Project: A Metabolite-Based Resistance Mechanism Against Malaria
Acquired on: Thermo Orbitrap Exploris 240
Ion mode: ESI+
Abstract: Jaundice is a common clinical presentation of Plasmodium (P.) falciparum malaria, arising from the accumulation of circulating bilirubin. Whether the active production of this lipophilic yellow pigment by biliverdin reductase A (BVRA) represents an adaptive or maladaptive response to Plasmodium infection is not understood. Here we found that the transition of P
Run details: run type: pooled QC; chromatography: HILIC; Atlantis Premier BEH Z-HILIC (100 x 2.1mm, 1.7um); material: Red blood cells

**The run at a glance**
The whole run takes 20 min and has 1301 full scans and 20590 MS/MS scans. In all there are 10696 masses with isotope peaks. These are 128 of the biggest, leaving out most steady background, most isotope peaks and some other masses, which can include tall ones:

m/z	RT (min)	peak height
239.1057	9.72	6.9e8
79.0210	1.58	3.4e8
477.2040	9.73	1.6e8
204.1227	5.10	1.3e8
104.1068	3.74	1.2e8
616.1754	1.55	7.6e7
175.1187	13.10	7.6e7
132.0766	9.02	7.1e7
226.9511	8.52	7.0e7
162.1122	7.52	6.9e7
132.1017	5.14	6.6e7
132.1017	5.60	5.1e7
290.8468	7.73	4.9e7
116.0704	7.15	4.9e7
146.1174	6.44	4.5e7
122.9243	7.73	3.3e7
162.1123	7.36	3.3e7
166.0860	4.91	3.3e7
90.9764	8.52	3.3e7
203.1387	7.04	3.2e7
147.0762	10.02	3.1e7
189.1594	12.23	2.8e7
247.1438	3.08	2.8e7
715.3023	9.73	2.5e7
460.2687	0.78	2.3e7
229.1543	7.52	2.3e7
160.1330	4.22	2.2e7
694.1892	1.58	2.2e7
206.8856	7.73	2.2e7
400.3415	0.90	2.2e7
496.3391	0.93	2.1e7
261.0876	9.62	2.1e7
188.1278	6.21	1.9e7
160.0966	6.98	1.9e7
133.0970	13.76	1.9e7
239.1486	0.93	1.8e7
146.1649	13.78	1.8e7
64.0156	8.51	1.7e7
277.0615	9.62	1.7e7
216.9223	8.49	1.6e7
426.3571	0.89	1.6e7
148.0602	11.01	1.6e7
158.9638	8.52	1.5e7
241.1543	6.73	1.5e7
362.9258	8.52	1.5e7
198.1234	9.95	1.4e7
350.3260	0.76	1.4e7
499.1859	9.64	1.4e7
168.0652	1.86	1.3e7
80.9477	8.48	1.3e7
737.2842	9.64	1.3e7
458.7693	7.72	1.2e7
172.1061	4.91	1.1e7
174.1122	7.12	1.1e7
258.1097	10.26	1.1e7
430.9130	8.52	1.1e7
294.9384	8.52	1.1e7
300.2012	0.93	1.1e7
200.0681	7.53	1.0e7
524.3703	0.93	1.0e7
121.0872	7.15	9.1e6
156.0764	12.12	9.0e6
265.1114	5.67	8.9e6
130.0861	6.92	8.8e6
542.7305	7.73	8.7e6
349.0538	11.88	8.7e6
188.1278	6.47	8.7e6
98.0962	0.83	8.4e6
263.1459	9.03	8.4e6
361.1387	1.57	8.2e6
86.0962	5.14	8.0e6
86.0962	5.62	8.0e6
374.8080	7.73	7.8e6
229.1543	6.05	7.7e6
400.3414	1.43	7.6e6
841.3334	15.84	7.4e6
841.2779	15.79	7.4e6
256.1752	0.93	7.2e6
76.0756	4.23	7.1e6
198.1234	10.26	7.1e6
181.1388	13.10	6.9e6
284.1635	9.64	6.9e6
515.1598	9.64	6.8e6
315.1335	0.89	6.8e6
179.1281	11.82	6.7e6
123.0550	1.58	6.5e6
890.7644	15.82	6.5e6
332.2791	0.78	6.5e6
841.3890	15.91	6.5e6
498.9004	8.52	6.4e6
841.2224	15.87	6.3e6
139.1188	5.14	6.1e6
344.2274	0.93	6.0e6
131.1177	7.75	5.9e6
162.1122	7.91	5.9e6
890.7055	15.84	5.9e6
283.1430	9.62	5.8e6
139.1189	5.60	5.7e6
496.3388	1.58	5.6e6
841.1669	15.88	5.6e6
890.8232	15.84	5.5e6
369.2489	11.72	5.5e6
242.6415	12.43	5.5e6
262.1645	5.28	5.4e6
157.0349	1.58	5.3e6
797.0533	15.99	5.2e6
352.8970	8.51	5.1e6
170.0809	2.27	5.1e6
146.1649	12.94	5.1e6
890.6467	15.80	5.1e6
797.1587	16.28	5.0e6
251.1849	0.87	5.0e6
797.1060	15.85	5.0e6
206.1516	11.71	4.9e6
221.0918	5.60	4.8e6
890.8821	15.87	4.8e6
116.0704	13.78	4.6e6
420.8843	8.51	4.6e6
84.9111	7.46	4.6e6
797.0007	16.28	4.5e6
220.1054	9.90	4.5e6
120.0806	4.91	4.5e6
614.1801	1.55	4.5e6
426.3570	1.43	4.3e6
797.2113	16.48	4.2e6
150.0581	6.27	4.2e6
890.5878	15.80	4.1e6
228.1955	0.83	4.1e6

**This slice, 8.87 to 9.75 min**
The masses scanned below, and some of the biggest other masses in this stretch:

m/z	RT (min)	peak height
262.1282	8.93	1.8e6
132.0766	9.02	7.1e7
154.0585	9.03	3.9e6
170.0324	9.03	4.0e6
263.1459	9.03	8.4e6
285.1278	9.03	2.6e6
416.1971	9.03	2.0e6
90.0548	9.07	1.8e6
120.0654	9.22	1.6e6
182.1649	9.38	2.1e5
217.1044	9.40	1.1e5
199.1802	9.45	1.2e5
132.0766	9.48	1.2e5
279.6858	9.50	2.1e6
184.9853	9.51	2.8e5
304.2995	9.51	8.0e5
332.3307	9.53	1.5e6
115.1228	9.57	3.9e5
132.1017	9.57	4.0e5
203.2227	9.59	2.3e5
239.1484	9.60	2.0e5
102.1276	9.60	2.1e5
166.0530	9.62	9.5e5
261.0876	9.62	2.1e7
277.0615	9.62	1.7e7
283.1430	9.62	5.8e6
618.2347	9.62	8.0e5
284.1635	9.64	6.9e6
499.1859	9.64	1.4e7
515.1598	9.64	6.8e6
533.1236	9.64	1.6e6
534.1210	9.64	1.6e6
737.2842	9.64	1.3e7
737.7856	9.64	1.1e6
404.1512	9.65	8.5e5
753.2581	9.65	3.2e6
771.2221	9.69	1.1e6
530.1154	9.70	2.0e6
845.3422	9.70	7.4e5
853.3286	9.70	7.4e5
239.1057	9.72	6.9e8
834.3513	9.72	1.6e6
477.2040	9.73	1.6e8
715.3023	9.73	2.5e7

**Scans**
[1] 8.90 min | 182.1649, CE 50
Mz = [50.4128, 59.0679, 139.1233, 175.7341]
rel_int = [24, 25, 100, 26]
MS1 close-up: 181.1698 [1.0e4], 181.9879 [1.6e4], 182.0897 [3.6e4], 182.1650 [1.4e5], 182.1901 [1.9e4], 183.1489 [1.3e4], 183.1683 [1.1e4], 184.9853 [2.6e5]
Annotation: C10H20N3+; most likely C10H19N3 as [M+H]+. No structure assigned. This scan alone may not settle the call.
Peaks: m/z 139.1233 C8H15N2+ (C2H5N lost)

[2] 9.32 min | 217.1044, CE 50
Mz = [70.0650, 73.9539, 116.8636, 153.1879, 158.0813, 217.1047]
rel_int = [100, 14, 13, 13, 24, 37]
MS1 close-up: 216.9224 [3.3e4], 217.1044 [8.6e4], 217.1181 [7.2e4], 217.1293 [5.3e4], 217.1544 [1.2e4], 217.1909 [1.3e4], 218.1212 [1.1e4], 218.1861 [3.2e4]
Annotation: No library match. Formula: undetermined. Fragments with one fitting formula: 158.0813 C7H12NO3+, 70.0650 C4H8N+. Commonly read as 70.0650 (proline immonium), though other structures fit. The spectrum may be mixed.

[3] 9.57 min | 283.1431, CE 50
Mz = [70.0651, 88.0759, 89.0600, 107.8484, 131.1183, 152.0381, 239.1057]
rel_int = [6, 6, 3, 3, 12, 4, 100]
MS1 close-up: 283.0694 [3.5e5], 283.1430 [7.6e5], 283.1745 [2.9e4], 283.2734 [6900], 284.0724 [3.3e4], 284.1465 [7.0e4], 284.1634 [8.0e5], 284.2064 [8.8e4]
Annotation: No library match. Formula: undetermined. Fragments with one fitting formula: 131.1183 C6H15N2O+, 88.0759 C4H10NO+, 70.0651 C4H8N+.

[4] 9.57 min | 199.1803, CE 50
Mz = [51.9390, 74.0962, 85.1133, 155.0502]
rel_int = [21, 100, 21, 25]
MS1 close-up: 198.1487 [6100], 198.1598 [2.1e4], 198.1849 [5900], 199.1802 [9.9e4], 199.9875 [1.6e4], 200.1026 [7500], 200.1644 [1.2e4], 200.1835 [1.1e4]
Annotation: Best ion formula, uncertain: C11H23N2O+.
Peaks: m/z 74.0962 C4H12N+ (C7H11NO lost)

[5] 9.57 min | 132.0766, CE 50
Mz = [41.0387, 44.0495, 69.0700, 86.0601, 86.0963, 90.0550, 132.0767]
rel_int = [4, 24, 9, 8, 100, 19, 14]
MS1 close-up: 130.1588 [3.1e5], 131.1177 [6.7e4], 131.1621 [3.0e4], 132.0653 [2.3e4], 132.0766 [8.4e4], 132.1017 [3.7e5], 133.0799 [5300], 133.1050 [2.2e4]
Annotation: The ion is C4H10N3O2+. Much of the strong signal is not assigned to this ion. The spectrum may be mixed.

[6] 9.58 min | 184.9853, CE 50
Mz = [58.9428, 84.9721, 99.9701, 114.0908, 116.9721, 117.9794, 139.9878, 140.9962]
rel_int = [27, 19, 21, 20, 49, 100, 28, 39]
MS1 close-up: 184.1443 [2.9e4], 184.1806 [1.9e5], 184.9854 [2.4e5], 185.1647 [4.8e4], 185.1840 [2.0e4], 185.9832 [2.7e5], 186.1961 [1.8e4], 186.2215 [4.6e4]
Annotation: Reads as inorganic or metal-containing ion.

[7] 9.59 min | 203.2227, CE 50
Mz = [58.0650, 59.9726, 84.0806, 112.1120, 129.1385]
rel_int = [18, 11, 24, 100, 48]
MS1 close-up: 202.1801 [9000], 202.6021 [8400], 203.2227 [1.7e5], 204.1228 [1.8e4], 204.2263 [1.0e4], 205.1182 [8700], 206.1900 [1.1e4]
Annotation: Spermine, NCCCNCCCCNCCCN; C10H26N4, [M+H]+. No standard was run. Much of the strong signal is not assigned to this ion.

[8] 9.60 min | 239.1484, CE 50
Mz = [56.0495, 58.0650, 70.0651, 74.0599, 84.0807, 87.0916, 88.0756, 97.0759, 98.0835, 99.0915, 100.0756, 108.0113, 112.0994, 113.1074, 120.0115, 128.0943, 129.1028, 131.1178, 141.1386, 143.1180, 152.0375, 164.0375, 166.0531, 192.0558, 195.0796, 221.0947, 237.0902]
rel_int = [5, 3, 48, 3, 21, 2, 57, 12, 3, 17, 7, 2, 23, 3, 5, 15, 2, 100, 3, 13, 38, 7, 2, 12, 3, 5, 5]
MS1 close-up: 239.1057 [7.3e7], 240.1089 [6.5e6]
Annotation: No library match. Formula: undetermined. Fragments with one fitting formula: 143.1180 C7H15N2O+, 131.1178 C6H15N2O+, 100.0756 C5H10NO+, 99.0915 C5H11N2+, 97.0759 C5H9N2+, 88.0756 C4H10NO+, 84.0807 C5H10N+, 70.0651 C4H8N+, 56.0495 C3H6N+. Commonly read as 84.0807 (lysine or pipecolate immonium), 70.0651 (proline immonium), though other structures fit. The spectrum may be mixed.

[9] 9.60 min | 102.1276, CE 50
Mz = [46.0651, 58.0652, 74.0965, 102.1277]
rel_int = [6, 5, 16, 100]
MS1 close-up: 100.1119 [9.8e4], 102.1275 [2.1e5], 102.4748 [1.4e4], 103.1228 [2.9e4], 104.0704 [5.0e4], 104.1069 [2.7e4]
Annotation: Likely Triethylamine, CCN(CC)CC (C6H15N, [M+H]+). Class: Organonitrogen compounds.
Chance of each structure for C6H15N [M+H]+: Triethylamine, CCN(CC)CC 0.71; none of these 0.29
Peaks: m/z 102.1277 precursor; m/z 74.0965 C4H12N+ (C2H4 lost); m/z 58.0652 C3H8N+ (C3H8 lost); m/z 46.0651 C2H8N+ (C4H8 lost)

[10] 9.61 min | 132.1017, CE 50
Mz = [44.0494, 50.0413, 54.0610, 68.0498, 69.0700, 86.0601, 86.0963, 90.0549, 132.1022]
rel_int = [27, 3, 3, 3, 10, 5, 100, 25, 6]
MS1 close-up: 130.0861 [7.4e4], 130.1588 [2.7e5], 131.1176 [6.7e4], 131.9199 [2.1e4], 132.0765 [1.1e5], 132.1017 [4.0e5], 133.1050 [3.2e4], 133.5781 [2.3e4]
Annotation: [M+H]+ of C6H13NO2; probably Leucine, CC(C)CC(N)C(=O)O or a near isomer. Class: Carboxylic acids and derivatives.
Peaks: m/z 132.1022 precursor; m/z 90.0549 C3H8NO2+ (C3H6 lost); m/z 86.0963 C5H12N+ (CH2O2 lost); m/z 86.0601 C4H8NO+ (C2H6O lost); m/z 69.0700 C5H9+ (CH5NO2 lost); m/z 44.0494 C2H6N+ (C4H8O2 lost)

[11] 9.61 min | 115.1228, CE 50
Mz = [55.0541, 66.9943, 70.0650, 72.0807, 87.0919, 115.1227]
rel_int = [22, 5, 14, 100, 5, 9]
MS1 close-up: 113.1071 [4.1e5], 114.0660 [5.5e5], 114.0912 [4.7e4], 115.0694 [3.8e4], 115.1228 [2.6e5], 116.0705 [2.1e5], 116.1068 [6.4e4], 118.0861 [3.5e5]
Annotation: C6H15N2+; most likely C6H14N2 as [M+H]+. No structure assigned.
Chance of each structure for C6H14N2 [M+H]+: 2,4,5-trimethylimidazolidine, CC1NC(C)C(C)N1 0.05; 2-methyl-1,3-diazepane, CC1NCCCCN1 0.04; N'-ethenylbutane-1,4-diamine, C=CNCCCCN 0.04; 2-(aziridin-1-yl)-2-methylpropan-1-amine, CC(C)(CN)N1CC1 0.03; none of these 0.84
Peaks: m/z 115.1227 precursor; m/z 87.0919 C4H11N2+ (C2H4 lost); m/z 72.0807 C4H10N+ (C2H5N lost); m/z 70.0650 C4H8N+ (C2H7N lost); m/z 55.0541 C4H7+ (C2H8N2 lost)

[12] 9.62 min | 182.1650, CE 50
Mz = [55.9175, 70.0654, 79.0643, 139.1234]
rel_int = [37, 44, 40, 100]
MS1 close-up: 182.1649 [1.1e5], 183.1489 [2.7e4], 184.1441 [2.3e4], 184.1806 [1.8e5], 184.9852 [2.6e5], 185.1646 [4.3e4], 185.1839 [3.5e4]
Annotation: C10H20N3+; most likely C10H19N3 as [M+H]+. No structure assigned.
Peaks: m/z 139.1234 C8H15N2+ (C2H5N lost); m/z 70.0654 C4H8N+ (C6H12N2 lost)

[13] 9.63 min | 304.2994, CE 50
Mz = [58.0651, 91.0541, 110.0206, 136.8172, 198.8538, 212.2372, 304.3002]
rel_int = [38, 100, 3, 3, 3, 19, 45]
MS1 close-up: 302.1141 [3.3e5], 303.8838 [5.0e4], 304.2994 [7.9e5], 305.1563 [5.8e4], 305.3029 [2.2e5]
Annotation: [M]+ of C21H38N: Benzododecinium, CCCCCCCCCCCC[N+](C)(C)Cc1ccccc1, or an isomer much like it. Class: Benzene and substituted derivatives.
Peaks: m/z 304.3002 precursor; m/z 212.2372 C14H30N+ (C7H8 lost); m/z 91.0541 C7H7+; m/z 58.0651 C3H8N+

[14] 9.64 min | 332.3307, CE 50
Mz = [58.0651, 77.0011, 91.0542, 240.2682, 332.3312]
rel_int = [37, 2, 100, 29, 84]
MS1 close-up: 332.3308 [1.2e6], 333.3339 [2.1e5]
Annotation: The ion is C23H42N+.
Peaks: m/z 332.3312 precursor; m/z 240.2682 C16H34N+ (C7H8 lost); m/z 91.0542 C7H7+; m/z 58.0651 C3H8N+

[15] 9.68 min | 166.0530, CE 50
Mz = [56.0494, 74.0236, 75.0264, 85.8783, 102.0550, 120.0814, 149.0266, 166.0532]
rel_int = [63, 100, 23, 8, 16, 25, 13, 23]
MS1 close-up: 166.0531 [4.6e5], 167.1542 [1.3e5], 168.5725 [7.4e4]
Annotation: Neutral formula C5H11NO3S ([M+H]+); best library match Methionine sulfoxide, SMILES CS(=O)CCC(N)C(=O)O.
Peaks: m/z 166.0532 precursor; m/z 149.0266 C5H9O3S+ (NH3 lost); m/z 102.0550 C4H8NO2+ (CH4OS lost); m/z 74.0236 C2H4NO2+ (C3H8OS lost); m/z 56.0494 C3H6N+ (C2H6O3S lost)

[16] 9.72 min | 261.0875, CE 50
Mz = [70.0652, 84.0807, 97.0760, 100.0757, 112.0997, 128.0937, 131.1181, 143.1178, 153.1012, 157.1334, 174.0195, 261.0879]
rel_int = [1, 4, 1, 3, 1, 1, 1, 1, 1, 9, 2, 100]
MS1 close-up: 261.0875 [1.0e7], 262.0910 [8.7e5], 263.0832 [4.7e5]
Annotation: 4-(2-Hydroxyethyl)-1-piperazineethanesulfonic acid, O=S(=O)(O)CCN1CCN(CCO)CC1; C8H18N2O4S, [M+Na]+. No standard was run. Class: Diazinanes.
Chance of each structure for C8H18N2O4S [M+Na]+: 4-(2-Hydroxyethyl)-1-piperazineethanesulfonic acid, O=S(=O)(O)CCN1CCN(CCO)CC1 0.98; none of these 0.02
Peaks: m/z 261.0879 precursor; m/z 174.0195 C4H9NNaO3S+ (C4H9NO lost); m/z 157.1334 C8H17N2O+ (HNaO3S lost); m/z 153.1012 C8H13N2O+; m/z 143.1178 C7H15N2O+ (CH3NaO3S lost); m/z 131.1181 C6H15N2O+ (C2H3NaO3S lost); m/z 100.0757 C5H10NO+ (C3H8NNaO3S lost); m/z 97.0760 C5H9N2+; m/z 84.0807 C5H10N+ (C3H8NNaO4S lost); m/z 70.0652 C4H8N+ (C4H10NNaO4S lost)

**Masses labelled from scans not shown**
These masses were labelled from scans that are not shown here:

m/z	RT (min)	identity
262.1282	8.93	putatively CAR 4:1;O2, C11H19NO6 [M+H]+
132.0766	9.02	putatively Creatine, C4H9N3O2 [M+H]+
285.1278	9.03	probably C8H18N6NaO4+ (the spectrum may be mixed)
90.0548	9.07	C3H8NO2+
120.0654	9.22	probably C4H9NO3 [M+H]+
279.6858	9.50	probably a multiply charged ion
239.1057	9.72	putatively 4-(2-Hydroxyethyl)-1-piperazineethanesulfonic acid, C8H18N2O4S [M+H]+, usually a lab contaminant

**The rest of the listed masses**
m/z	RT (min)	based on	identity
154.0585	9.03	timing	probably [M+Na]+ of the molecule that gives 132.0766 (putatively Creatine)
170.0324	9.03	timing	probably [M+K]+ of the molecule that gives 132.0766 (putatively Creatine)
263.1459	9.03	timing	probably [2M+H]+ of the molecule that gives 132.0766 (putatively Creatine)
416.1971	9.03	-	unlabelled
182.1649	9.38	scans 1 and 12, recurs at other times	probably C10H19N3 [M+H]+ (perhaps background, or a peak's tail)
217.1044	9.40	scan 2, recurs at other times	unlabelled (perhaps background, or a peak's tail)
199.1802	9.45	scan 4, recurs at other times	tentatively C11H23N2O+ (perhaps background, or a peak's tail)
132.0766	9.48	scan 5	probably C4H10N3O2+ (the spectrum may be mixed)
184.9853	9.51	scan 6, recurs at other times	probably an inorganic or metal-containing ion (perhaps background, or a peak's tail)
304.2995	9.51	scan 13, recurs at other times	Benzododecinium or an isomer, C21H38N [M]+, usually a lab contaminant (perhaps background, or a peak's tail)
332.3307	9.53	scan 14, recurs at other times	C23H42N+ (perhaps background, or a peak's tail)
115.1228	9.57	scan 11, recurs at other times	probably C6H14N2 [M+H]+ (perhaps background, or a peak's tail)
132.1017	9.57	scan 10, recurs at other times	likely Leucine or an isomer, C6H13NO2 [M+H]+ (perhaps background, or a peak's tail)
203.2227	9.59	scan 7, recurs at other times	likely Spermine, C10H26N4 [M+H]+ (the spectrum may be mixed) (perhaps background, or a peak's tail)
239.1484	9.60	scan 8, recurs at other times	unlabelled (perhaps background, or a peak's tail)
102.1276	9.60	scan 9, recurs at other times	likely Triethylamine, C6H15N [M+H]+, usually a lab contaminant (perhaps background, or a peak's tail)
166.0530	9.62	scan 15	putatively Methionine sulfoxide, C5H11NO3S [M+H]+
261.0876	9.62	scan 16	4-(2-Hydroxyethyl)-1-piperazineethanesulfonic acid, C8H18N2O4S [M+Na]+, usually a lab contaminant
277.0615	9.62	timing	probably [M+K]+ of the molecule that gives 261.0876 (C8H18N2O4S), usually a lab contaminant
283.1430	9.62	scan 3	unlabelled
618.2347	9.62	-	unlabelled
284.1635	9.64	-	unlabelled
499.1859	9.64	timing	probably [2M+Na]+ of the molecule that gives 261.0876 (C8H18N2O4S), usually a lab contaminant
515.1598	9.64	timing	probably [2M+K]+ of the molecule that gives 261.0876 (C8H18N2O4S), usually a lab contaminant
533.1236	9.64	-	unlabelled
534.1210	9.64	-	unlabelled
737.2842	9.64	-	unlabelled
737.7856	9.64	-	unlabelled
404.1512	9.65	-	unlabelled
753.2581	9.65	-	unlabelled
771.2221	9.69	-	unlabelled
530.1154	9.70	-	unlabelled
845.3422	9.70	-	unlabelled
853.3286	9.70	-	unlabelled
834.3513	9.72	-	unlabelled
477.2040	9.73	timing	probably [2M+H]+ of the molecule that gives 239.1057 (C8H18N2O4S), usually a lab contaminant
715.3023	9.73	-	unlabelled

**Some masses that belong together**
- At 9.02 min, 4 masses probably come from one molecule, putatively Creatine (C4H9N3O2): 132.0766 [M+H]+, 154.0585 [M+Na]+, 170.0324 [M+K]+ and 263.1459 [2M+H]+.
- At 9.62 min, 4 masses probably come from one molecule, 4-(2-Hydroxyethyl)-1-piperazineethanesulfonic acid (C8H18N2O4S), usually a lab contaminant: 261.0876 [M+Na]+, 277.0615 [M+K]+, 499.1859 [2M+Na]+ and 515.1598 [2M+K]+.
- At 9.72 min, 2 masses probably come from one molecule, putatively 4-(2-Hydroxyethyl)-1-piperazineethanesulfonic acid (C8H18N2O4S), usually a lab contaminant: 239.1057 [M+H]+ and 477.2040 [2M+H]+.